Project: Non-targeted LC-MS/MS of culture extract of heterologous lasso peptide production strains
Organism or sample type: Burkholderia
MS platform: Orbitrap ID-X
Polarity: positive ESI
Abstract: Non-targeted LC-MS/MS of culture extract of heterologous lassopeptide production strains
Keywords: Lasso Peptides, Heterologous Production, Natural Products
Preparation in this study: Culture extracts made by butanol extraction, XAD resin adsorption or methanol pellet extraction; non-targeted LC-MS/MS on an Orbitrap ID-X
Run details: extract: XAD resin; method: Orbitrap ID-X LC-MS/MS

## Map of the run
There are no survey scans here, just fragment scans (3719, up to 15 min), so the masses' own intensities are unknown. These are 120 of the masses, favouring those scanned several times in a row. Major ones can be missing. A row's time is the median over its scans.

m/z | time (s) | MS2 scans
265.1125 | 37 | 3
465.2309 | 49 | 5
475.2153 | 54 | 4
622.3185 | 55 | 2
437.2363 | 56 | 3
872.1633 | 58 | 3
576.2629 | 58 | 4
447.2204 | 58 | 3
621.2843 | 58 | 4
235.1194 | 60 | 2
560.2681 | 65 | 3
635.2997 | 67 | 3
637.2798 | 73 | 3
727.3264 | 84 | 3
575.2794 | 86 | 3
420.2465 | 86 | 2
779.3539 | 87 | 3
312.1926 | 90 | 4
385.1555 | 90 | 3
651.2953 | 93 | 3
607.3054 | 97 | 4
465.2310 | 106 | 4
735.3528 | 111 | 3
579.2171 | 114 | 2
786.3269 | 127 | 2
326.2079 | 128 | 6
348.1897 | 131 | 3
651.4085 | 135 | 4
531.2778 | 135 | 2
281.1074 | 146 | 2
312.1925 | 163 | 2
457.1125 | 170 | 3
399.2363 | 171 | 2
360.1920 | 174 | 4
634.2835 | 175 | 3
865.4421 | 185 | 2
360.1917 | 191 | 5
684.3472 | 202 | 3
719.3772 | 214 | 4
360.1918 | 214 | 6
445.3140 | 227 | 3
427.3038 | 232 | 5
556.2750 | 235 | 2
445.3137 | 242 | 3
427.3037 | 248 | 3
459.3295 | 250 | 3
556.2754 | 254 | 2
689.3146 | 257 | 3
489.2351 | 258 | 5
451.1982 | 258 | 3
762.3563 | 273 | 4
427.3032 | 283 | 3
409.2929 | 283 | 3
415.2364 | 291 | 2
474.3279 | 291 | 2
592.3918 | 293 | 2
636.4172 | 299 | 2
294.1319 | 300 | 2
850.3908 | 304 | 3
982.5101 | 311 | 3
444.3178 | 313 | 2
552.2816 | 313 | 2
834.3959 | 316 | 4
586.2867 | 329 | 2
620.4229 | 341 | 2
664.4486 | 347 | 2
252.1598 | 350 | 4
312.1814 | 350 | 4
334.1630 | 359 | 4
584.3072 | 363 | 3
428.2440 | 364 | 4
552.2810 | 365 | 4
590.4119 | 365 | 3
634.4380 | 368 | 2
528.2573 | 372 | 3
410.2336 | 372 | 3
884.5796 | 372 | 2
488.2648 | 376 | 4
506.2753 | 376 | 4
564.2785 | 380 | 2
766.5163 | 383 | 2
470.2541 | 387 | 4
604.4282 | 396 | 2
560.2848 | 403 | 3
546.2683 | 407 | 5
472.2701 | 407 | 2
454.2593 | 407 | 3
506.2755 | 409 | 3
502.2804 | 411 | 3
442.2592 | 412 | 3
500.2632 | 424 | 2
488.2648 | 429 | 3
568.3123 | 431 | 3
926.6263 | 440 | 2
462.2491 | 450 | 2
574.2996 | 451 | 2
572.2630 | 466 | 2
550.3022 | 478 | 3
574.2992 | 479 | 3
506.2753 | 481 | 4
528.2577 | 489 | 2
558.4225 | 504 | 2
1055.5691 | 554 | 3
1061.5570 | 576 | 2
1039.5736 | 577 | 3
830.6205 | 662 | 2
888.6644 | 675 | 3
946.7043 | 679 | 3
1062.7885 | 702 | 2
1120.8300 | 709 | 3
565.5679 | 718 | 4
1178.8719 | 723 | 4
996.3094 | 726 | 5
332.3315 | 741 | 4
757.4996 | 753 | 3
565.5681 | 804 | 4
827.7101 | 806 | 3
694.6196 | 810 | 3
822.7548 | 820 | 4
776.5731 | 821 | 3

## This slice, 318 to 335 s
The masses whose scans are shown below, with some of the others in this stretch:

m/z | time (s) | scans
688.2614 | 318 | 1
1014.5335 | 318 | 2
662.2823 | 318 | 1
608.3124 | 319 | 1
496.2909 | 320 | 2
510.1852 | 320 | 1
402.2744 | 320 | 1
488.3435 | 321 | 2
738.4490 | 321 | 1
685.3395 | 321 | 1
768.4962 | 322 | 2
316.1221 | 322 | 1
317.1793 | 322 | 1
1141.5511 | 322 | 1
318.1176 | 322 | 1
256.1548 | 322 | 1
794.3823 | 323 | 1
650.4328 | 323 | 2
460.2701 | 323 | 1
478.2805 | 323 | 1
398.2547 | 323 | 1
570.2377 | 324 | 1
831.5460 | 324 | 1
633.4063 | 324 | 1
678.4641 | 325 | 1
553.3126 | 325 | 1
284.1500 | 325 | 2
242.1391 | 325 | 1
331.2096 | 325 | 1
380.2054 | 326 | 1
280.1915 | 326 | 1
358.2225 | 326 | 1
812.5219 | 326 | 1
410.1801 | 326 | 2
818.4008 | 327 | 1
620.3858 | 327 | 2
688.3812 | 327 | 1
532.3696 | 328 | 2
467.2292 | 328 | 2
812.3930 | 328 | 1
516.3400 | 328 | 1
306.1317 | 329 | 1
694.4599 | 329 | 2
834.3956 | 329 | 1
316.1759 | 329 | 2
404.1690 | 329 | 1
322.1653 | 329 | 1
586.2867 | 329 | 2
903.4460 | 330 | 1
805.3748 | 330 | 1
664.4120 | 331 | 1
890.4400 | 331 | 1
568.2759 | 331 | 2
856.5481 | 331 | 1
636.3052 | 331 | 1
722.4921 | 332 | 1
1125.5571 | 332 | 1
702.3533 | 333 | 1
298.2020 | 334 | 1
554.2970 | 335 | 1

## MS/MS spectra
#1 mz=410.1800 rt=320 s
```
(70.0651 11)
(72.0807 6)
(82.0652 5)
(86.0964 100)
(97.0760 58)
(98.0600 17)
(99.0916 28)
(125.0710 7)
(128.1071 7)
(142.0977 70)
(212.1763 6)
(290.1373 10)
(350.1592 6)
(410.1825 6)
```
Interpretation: By mass alone: 142.0977 C6H12N3O+, 128.1071 C7H14NO+, 125.0710 C6H9N2O+, 99.0916 C5H11N2+, 98.0600 C5H8NO+, 97.0760 C5H9N2+, 86.0964 C5H12N+, 72.0807 C4H10N+, 70.0651 C4H8N+. Often a marker: 86.0964 (leucine or isoleucine immonium); isomers are possible. No confident formula. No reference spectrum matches.

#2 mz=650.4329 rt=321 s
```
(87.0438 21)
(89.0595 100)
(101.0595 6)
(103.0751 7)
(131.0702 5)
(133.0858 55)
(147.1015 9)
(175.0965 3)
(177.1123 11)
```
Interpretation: C29H64NO14+; most likely C29H60O14 as [M+NH4]+. No structure assigned. (p = 0.92).
Peaks: 177.1123 = C8H17O4+; 147.1015 = C7H15O3+; 131.0702 = C6H11O3+; 103.0751 = C5H11O2+; 101.0595 = C5H9O2+; 89.0595 = C4H9O2+; 87.0438 = C4H7O2+

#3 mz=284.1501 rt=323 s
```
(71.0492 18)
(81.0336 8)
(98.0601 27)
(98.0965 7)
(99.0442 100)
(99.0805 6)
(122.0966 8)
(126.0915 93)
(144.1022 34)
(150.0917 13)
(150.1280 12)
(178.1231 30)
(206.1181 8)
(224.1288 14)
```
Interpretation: Ion formula C14H22NO5+; adduct and structure open. (p = 0.94).
Peaks: 224.1288 = C12H18NO3+ (loss of C2H4O2); 206.1181 = C12H16NO2+ (loss of C2H6O3); 178.1231 = C11H16NO+; 150.1280 = C10H16N+; 150.0917 = C9H12NO+; 144.1022 = C7H14NO2+; 126.0915 = C7H12NO+; 122.0966 = C8H12N+; 99.0805 = C6H11O+; 99.0442 = C5H7O2+; 98.0965 = C6H12N+; 98.0601 = C5H8NO+; 81.0336 = C5H5O+; 71.0492 = C4H7O+

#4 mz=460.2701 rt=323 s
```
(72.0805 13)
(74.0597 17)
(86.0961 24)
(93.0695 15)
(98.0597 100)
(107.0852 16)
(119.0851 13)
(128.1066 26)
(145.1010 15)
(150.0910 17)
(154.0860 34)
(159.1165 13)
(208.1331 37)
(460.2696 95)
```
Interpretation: Ion formula C26H38NO6+; adduct and structure open. (p = 1.00).
Peaks: 460.2696 = C26H38NO6+ (precursor); 208.1331 = C12H18NO2+; 159.1165 = C12H15+; 154.0860 = C8H12NO2+; 150.0910 = C9H12NO+; 145.1010 = C11H13+; 128.1066 = C7H14NO+; 119.0851 = C9H11+; 107.0852 = C8H11+; 98.0597 = C5H8NO+; 93.0695 = C7H9+; 86.0961 = C5H12N+; 74.0597 = C3H8NO+; 72.0805 = C4H10N+

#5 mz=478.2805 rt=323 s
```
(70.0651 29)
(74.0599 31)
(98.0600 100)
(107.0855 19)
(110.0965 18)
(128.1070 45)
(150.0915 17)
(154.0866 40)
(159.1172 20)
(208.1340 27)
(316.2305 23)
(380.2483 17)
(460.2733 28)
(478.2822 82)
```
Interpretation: Ion formula C26H40NO7+; adduct and structure open. (p = 0.99).
Peaks: 478.2822 = C26H40NO7+ (precursor); 208.1340 = C12H18NO2+; 159.1172 = C12H15+; 154.0866 = C8H12NO2+; 150.0915 = C9H12NO+; 128.1070 = C7H14NO+; 110.0965 = C7H12N+; 107.0855 = C8H11+; 98.0600 = C5H8NO+; 74.0599 = C3H8NO+; 70.0651 = C4H8N+

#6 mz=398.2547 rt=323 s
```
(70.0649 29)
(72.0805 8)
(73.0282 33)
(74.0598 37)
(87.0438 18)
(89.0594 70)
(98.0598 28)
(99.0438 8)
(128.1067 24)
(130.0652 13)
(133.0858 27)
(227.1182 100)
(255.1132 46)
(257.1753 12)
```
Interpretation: By mass alone: 130.0652 C9H8N+, 89.0594 C4H9O2+, 87.0438 C4H7O2+, 74.0598 C3H8NO+, 73.0282 C3H5O2+, 72.0805 C4H10N+, 70.0649 C4H8N+. Often a marker: 89.0594 (polyethylene glycol unit), 70.0649 (proline immonium); isomers are possible. No confident formula. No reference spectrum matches.

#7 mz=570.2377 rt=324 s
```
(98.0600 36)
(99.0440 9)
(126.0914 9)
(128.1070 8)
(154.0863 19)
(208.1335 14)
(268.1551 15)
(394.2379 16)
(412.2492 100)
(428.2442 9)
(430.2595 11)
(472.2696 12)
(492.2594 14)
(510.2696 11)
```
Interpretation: Ion formula C27H40NO10S+; adduct and structure open. (p = 1.00).
Peaks: 510.2696 = C26H40NO9+ (loss of COS); 492.2594 = C26H38NO8+ (loss of CH2O2S); 472.2696 = C27H38NO6+ (loss of H2O4S); 430.2595 = C25H36NO5+; 428.2442 = C25H34NO5+; 412.2492 = C25H34NO4+; 394.2379 = C25H32NO3+; 268.1551 = C14H22NO4+; 208.1335 = C12H18NO2+; 154.0863 = C8H12NO2+; 128.1070 = C7H14NO+; 126.0914 = C7H12NO+; 99.0440 = C5H7O2+; 98.0600 = C5H8NO+

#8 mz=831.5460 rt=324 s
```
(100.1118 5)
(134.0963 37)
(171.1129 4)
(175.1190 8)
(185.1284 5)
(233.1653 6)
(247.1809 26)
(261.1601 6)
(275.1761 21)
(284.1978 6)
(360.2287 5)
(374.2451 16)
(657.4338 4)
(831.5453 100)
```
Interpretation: By mass alone: 171.1129 C8H15N2O2+, 134.0963 C9H12N+, 100.1118 C6H14N+. No confident formula. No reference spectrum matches.

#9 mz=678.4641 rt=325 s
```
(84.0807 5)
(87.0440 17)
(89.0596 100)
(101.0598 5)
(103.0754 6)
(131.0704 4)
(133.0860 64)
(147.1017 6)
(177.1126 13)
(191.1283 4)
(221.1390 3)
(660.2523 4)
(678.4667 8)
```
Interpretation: C31H68NO14+; most likely C31H64O14 as [M+NH4]+. No structure assigned. (p = 0.91).
Peaks: 678.4667 = C31H68NO14+ (precursor); 177.1126 = C8H17O4+; 147.1017 = C7H15O3+; 131.0704 = C6H11O3+; 103.0754 = C5H11O2+; 101.0598 = C5H9O2+; 89.0596 = C4H9O2+; 87.0440 = C4H7O2+

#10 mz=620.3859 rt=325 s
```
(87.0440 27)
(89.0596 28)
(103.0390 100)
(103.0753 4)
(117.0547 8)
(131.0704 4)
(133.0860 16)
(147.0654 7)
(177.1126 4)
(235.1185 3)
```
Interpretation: C27H58NO14+; most likely C27H54O14 as [M+NH4]+. No structure assigned. (p = 0.99). Class: Carboxylic acids and derivatives.
Peaks: 147.0654 = C6H11O4+; 117.0547 = C5H9O3+; 103.0390 = C4H7O3+; 89.0596 = C4H9O2+; 87.0440 = C4H7O2+

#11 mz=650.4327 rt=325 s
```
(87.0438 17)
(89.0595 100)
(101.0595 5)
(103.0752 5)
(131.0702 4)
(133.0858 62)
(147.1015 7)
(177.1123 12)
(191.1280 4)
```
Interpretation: C29H64NO14+; most likely C29H60O14 as [M+NH4]+. No structure assigned. (p = 0.92). Class: Organooxygen compounds.
Peaks: 177.1123 = C8H17O4+; 147.1015 = C7H15O3+; 131.0702 = C6H11O3+; 103.0752 = C5H11O2+; 101.0595 = C5H9O2+; 89.0595 = C4H9O2+; 87.0438 = C4H7O2+

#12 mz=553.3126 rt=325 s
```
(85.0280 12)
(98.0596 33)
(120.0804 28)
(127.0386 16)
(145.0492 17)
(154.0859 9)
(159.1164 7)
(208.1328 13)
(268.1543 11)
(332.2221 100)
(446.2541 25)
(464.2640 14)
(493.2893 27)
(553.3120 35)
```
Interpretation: C28H45N2O9+; most likely C28H44N2O9 as [M+H]+. No structure assigned. (p = 0.78).
Peaks: 553.3120 = C28H45N2O9+ (precursor); 493.2893 = C26H41N2O7+ (loss of C2H4O2); 464.2640 = C25H38NO7+ (loss of C3H7NO2); 446.2541 = C25H36NO6+; 332.2221 = C20H30NO3+; 268.1543 = C14H22NO4+; 208.1328 = C12H18NO2+; 159.1164 = C12H15+; 154.0859 = C8H12NO2+; 145.0492 = C6H9O4+; 127.0386 = C6H7O3+; 120.0804 = C8H10N+; 98.0596 = C5H8NO+; 85.0280 = C4H5O2+

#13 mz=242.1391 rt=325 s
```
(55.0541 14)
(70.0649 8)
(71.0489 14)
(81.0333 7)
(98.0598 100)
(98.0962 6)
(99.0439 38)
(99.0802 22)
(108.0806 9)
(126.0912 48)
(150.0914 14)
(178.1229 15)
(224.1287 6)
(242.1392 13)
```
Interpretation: C12H20NO4+; most likely C12H19NO4 as [M+H]+. No structure assigned. (p = 0.89).
Peaks: 242.1392 = C12H20NO4+ (precursor); 224.1287 = C12H18NO3+ (loss of H2O); 178.1229 = C11H16NO+ (loss of CH2O2 + H2O); 150.0914 = C9H12NO+ (loss of C3H8O3); 126.0912 = C7H12NO+; 108.0806 = C7H10N+; 99.0802 = C6H11O+; 99.0439 = C5H7O2+; 98.0962 = C6H12N+; 98.0598 = C5H8NO+; 81.0333 = C5H5O+; 71.0489 = C4H7O+; 70.0649 = C4H8N+; 55.0541 = C4H7+

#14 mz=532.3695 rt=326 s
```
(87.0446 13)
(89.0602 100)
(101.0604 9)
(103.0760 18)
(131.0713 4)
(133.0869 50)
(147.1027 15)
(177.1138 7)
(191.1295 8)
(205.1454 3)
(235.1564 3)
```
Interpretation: C24H54NO11+; most likely C24H50O11 as [M+NH4]+. No structure assigned. (p = 0.97).
Chance of each structure for C24H50O11 [M+NH4]+: COCCOCCOCCOCCOCCOCCOCCOCCOCCOCCOC(C)C, p=0.11; other, p=0.89
Peaks: 103.0760 = C5H11O2+; 101.0604 = C5H9O2+; 89.0602 = C4H9O2+; 87.0446 = C4H7O2+

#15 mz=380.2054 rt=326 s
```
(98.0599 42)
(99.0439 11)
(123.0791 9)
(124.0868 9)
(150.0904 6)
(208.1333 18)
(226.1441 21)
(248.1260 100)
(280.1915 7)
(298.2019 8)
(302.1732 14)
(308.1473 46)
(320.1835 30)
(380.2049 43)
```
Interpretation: C18H31NNaO6+; most likely C18H31NO6 as [M+Na]+. No structure assigned. Another ion of the same compound would help confirm this. (p = 0.78).
Peaks: 380.2049 = C18H31NNaO6+ (precursor); 320.1835 = C16H27NNaO4+ (loss of C2H4O2); 308.1473 = C14H23NNaO5+ (loss of C4H8O); 302.1732 = C16H25NNaO3+ (loss of C2H6O3); 298.2019 = C16H28NO4+ (loss of C2H3NaO2); 280.1915 = C16H26NO3+; 248.1260 = C12H19NNaO3+; 226.1441 = C12H20NO3+; 208.1333 = C12H18NO2+; 99.0439 = C5H7O2+; 98.0599 = C5H8NO+

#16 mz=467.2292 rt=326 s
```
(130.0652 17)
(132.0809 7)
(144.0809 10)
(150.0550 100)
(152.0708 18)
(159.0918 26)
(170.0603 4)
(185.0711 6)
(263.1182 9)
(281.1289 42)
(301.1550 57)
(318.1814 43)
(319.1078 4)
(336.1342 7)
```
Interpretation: Tentative composition C25H31N4O5+. (p = 0.62).
Peaks: 336.1342 = C19H18N3O3+; 319.1078 = C19H15N2O3+; 318.1814 = C17H24N3O3+; 301.1550 = C17H21N2O3+; 281.1289 = C17H17N2O2+; 263.1182 = C17H15N2O+; 185.0711 = C11H9N2O+; 170.0603 = C11H8NO+; 159.0918 = C10H11N2+; 152.0708 = C8H10NO2+; 150.0550 = C8H8NO2+; 144.0809 = C10H10N+; 132.0809 = C9H10N+; 130.0652 = C9H8N+

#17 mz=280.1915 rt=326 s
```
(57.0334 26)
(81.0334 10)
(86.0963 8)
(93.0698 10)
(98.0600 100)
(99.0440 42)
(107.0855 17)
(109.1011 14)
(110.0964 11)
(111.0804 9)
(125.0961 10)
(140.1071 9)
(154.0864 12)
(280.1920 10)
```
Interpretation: Ion formula C16H26NO3+; adduct and structure open. (p = 0.99).
Peaks: 280.1920 = C16H26NO3+ (precursor); 154.0864 = C8H12NO2+; 140.1071 = C8H14NO+; 125.0961 = C8H13O+; 111.0804 = C7H11O+; 110.0964 = C7H12N+; 109.1011 = C8H13+; 107.0855 = C8H11+; 99.0440 = C5H7O2+; 98.0600 = C5H8NO+; 93.0698 = C7H9+; 86.0963 = C5H12N+; 81.0334 = C5H5O+; 57.0334 = C3H5O+

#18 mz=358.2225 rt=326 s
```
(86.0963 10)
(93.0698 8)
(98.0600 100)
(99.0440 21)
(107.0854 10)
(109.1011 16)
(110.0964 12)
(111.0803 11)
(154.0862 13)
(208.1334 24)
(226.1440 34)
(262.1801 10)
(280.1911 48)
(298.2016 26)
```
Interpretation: Appears at about the same time as scan 15, and the two masses fit one molecule, C18H31NO6, as [M+Na]+ there and [M+H]+ here. The ion is then C18H32NO6+.
Peaks: 298.2016 = C16H28NO4+ (loss of C2H4O2); 280.1911 = C16H26NO3+ (loss of C2H6O3); 262.1801 = C16H24NO2+; 226.1440 = C12H20NO3+; 208.1334 = C12H18NO2+; 154.0862 = C8H12NO2+; 111.0803 = C7H11O+; 110.0964 = C7H12N+; 109.1011 = C8H13+; 107.0854 = C8H11+; 99.0440 = C5H7O2+; 98.0600 = C5H8NO+; 93.0698 = C7H9+; 86.0963 = C5H12N+

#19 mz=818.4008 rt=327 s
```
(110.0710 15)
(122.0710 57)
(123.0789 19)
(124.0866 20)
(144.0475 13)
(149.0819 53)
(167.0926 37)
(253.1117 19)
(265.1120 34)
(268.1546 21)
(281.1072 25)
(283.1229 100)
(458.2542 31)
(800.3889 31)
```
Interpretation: Losses from the precursor: H2O to 800.3889. By mass alone: 124.0866 C6H10N3+, 122.0710 C6H8N3+, 110.0710 C5H8N3+. No confident formula. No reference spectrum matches.

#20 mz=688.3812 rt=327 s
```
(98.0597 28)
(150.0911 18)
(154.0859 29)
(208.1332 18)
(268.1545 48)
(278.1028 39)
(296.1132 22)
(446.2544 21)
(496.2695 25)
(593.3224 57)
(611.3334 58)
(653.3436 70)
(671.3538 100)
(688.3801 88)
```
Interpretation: Tentative composition C36H54N3O10+. (p = 0.82).
Peaks: 688.3801 = C36H54N3O10+ (precursor); 671.3538 = C36H51N2O10+ (loss of NH3); 653.3436 = C36H49N2O9+ (loss of H2O + NH3); 611.3334 = C34H47N2O8+ (loss of C2H7NO2); 593.3224 = C34H45N2O7+; 496.2695 = C29H38NO6+; 446.2544 = C25H36NO6+; 296.1132 = C14H18NO6+; 278.1028 = C14H16NO5+; 268.1545 = C14H22NO4+; 208.1332 = C12H18NO2+; 154.0859 = C8H12NO2+; 150.0911 = C9H12NO+; 98.0597 = C5H8NO+

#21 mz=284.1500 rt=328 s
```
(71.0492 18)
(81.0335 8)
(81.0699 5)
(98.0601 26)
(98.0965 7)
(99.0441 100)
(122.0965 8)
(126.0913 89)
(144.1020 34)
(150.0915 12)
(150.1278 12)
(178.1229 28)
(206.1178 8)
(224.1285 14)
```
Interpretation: Ion formula C14H22NO5+; adduct and structure open. (p = 0.94).
Peaks: 224.1285 = C12H18NO3+ (loss of C2H4O2); 206.1178 = C12H16NO2+ (loss of C2H6O3); 178.1229 = C11H16NO+; 150.1278 = C10H16N+; 150.0915 = C9H12NO+; 144.1020 = C7H14NO2+; 126.0913 = C7H12NO+; 122.0965 = C8H12N+; 99.0441 = C5H7O2+; 98.0965 = C6H12N+; 98.0601 = C5H8NO+; 81.0699 = C6H9+; 81.0335 = C5H5O+; 71.0492 = C4H7O+

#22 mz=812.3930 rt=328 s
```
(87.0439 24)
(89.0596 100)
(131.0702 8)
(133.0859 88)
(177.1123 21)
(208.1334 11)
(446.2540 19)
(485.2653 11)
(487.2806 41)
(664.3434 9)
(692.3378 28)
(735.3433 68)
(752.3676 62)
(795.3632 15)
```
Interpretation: Losses from the precursor: NH3 to 795.3632. By mass alone: 131.0702 C6H11O3+, 89.0596 C4H9O2+, 87.0439 C4H7O2+. Often a marker: 89.0596 (polyethylene glycol unit); isomers are possible. No confident formula. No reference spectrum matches.

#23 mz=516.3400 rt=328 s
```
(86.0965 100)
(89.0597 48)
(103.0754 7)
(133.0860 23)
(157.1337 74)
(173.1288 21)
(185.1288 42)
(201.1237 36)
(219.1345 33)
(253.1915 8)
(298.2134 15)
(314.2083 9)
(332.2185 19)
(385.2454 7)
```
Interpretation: C24H46N5O7+; most likely C24H45N5O7 as [M+H]+. No structure assigned. (p = 0.83).
Chance of each structure for C24H45N5O7 [M+H]+: CCC(C)C(N)C(=O)NC(CC(C)C)C(=O)NC(C)C(=O)NC(CO)C(=O)NC(CC(C)C)C(=O)O, p=0.10; CCC(C)C(NC(=O)C(C)N)C(=O)NC(C(=O)NC(CO)C(=O)NC(CC(C)C)C(=O)O)C(C)CC (in silico), p=0.08; CCC(C)C(NC(=O)C(C)NC(=O)C(N)CC(C)C)C(=O)NC(C(=O)NC(CO)C(=O)O)C(C)CC (in silico), p=0.04; other, p=0.78
Peaks: 385.2454 = C18H33N4O5+; 332.2185 = C15H30N3O5+; 314.2083 = C15H28N3O4+; 298.2134 = C15H28N3O3+; 253.1915 = C14H25N2O2+; 219.1345 = C9H19N2O4+; 201.1237 = C9H17N2O3+; 185.1288 = C9H17N2O2+; 173.1288 = C8H17N2O2+; 157.1337 = C8H17N2O+; 103.0754 = C5H11O2+; 86.0965 = C5H12N+

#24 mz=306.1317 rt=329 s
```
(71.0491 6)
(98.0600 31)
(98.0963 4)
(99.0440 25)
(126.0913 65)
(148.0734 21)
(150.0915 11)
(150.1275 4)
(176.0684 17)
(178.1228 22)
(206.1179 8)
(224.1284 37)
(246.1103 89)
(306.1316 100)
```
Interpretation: C14H21NNaO5+; most likely C14H21NO5 as [M+Na]+. No structure assigned. (p = 0.93).
Peaks: 306.1316 = C14H21NNaO5+ (precursor); 246.1103 = C12H17NNaO3+ (loss of C2H4O2); 224.1284 = C12H18NO3+ (loss of C2H3NaO2); 206.1179 = C12H16NO2+; 178.1228 = C11H16NO+; 176.0684 = C8H11NNaO2+; 150.1275 = C10H16N+; 150.0915 = C9H12NO+; 148.0734 = C7H11NNaO+; 126.0913 = C7H12NO+; 99.0440 = C5H7O2+; 98.0963 = C6H12N+; 98.0600 = C5H8NO+; 71.0491 = C4H7O+

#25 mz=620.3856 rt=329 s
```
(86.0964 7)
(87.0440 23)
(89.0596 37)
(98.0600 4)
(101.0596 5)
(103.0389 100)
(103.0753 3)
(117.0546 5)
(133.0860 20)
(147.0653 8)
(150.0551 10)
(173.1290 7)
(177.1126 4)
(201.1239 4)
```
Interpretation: C27H58NO14+; most likely C27H54O14 as [M+NH4]+. No structure assigned. (p = 0.96). Class: Carboxylic acids and derivatives.
Peaks: 150.0551 = C8H8NO2+; 147.0653 = C6H11O4+; 117.0546 = C5H9O3+; 103.0389 = C4H7O3+; 101.0596 = C5H9O2+; 89.0596 = C4H9O2+; 87.0440 = C4H7O2+

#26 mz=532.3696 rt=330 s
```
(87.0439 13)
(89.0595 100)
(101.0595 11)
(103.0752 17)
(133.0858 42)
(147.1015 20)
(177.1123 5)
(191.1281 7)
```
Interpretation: C24H54NO11+; most likely C24H50O11 as [M+NH4]+. No structure assigned. (p = 0.97).
Chance of each structure for C24H50O11 [M+NH4]+: COCCOCCOCCOCCOCCOCCOCCOCCOCCOCCOC(C)C, p=0.11; other, p=0.89
Peaks: 191.1281 = C9H19O4+; 177.1123 = C8H17O4+; 147.1015 = C7H15O3+; 103.0752 = C5H11O2+; 101.0595 = C5H9O2+; 89.0595 = C4H9O2+; 87.0439 = C4H7O2+

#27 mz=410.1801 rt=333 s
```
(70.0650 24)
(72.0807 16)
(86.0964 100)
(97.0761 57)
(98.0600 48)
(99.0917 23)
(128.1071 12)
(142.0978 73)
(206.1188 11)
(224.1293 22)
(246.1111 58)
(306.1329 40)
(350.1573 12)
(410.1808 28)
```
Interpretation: Losses from the precursor: C2H4O2 to 350.1573. By mass alone: 142.0978 C6H12N3O+, 128.1071 C7H14NO+, 99.0917 C5H11N2+, 98.0600 C5H8NO+, 97.0761 C5H9N2+, 86.0964 C5H12N+, 72.0807 C4H10N+, 70.0650 C4H8N+. Often a marker: 86.0964 (leucine or isoleucine immonium), 70.0650 (proline immonium); isomers are possible. No confident formula. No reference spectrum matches.

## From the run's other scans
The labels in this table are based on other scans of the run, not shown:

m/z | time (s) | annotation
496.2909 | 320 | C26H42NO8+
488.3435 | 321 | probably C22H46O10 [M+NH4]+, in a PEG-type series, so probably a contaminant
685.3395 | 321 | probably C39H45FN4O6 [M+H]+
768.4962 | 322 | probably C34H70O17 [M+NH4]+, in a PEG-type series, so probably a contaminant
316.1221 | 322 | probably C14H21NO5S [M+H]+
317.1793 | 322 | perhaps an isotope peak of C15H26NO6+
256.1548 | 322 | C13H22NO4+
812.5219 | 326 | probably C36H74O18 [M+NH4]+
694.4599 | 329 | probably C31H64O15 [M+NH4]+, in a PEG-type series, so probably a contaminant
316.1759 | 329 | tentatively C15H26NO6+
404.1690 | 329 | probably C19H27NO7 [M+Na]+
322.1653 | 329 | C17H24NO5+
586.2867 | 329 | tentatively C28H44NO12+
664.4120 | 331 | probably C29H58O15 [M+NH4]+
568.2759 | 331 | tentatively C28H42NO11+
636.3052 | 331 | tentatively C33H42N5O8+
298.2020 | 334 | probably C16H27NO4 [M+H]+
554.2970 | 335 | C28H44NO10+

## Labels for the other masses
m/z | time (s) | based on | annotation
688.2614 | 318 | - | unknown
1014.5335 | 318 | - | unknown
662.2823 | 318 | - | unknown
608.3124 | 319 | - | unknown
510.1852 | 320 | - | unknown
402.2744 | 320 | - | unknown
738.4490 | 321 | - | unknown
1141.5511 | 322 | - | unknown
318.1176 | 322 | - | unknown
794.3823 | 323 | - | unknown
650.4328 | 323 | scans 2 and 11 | probably C29H60O14 [M+NH4]+, in a PEG-type series, so probably a contaminant
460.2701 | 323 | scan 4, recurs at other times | C26H38NO6+ (perhaps background, or a peak's tail)
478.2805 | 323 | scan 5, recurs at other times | C26H40NO7+ (perhaps background, or a peak's tail)
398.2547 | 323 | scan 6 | unknown
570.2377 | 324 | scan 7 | C27H40NO10S+
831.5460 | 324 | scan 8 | unknown
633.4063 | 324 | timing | probably [M+H]+ of the molecule that gives 650.4328 (C29H60O14), in a PEG-type series, so probably a contaminant
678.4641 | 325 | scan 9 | probably C31H64O14 [M+NH4]+, in a PEG-type series, so probably a contaminant
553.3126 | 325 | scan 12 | probably C28H44N2O9 [M+H]+
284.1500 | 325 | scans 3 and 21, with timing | probably [M+H]+ of the molecule that gives 306.1317 (C14H21NO5)
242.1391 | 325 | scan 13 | probably C12H19NO4 [M+H]+
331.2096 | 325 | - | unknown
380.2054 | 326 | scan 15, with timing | probably [M+Na]+ of the molecule that gives 358.2225 (C18H31NO6)
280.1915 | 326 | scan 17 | C16H26NO3+
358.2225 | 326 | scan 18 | probably C18H31NO6 [M+H]+
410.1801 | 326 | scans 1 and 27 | unknown
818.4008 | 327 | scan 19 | unknown
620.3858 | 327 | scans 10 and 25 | probably C27H54O14 [M+NH4]+
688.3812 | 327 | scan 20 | tentatively C36H54N3O10+
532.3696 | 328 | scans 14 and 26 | probably C24H50O11 [M+NH4]+, in a PEG-type series, so probably a contaminant
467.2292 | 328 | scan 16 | tentatively C25H31N4O5+
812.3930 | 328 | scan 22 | unknown
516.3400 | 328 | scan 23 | probably C24H45N5O7 [M+H]+
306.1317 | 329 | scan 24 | probably C14H21NO5 [M+Na]+
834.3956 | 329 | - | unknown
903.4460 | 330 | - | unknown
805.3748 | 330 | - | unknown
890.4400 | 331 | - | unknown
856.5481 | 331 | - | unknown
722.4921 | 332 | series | probably an ethoxylated polymer, in a series 44.026 Da apart in neutral mass
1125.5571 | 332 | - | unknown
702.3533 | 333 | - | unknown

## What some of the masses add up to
- At 323 s, 2 masses probably come from one molecule, C29H60O14, in a PEG-type series, so probably a contaminant: 650.4328 [M+NH4]+ and 633.4063 [M+H]+.
- At 326 s, 2 masses probably come from one molecule, C18H31NO6: 358.2225 [M+H]+ and 380.2054 [M+Na]+.
- At 329 s, 2 masses probably come from one molecule, C14H21NO5: 306.1317 [M+Na]+ and 284.1500 [M+H]+.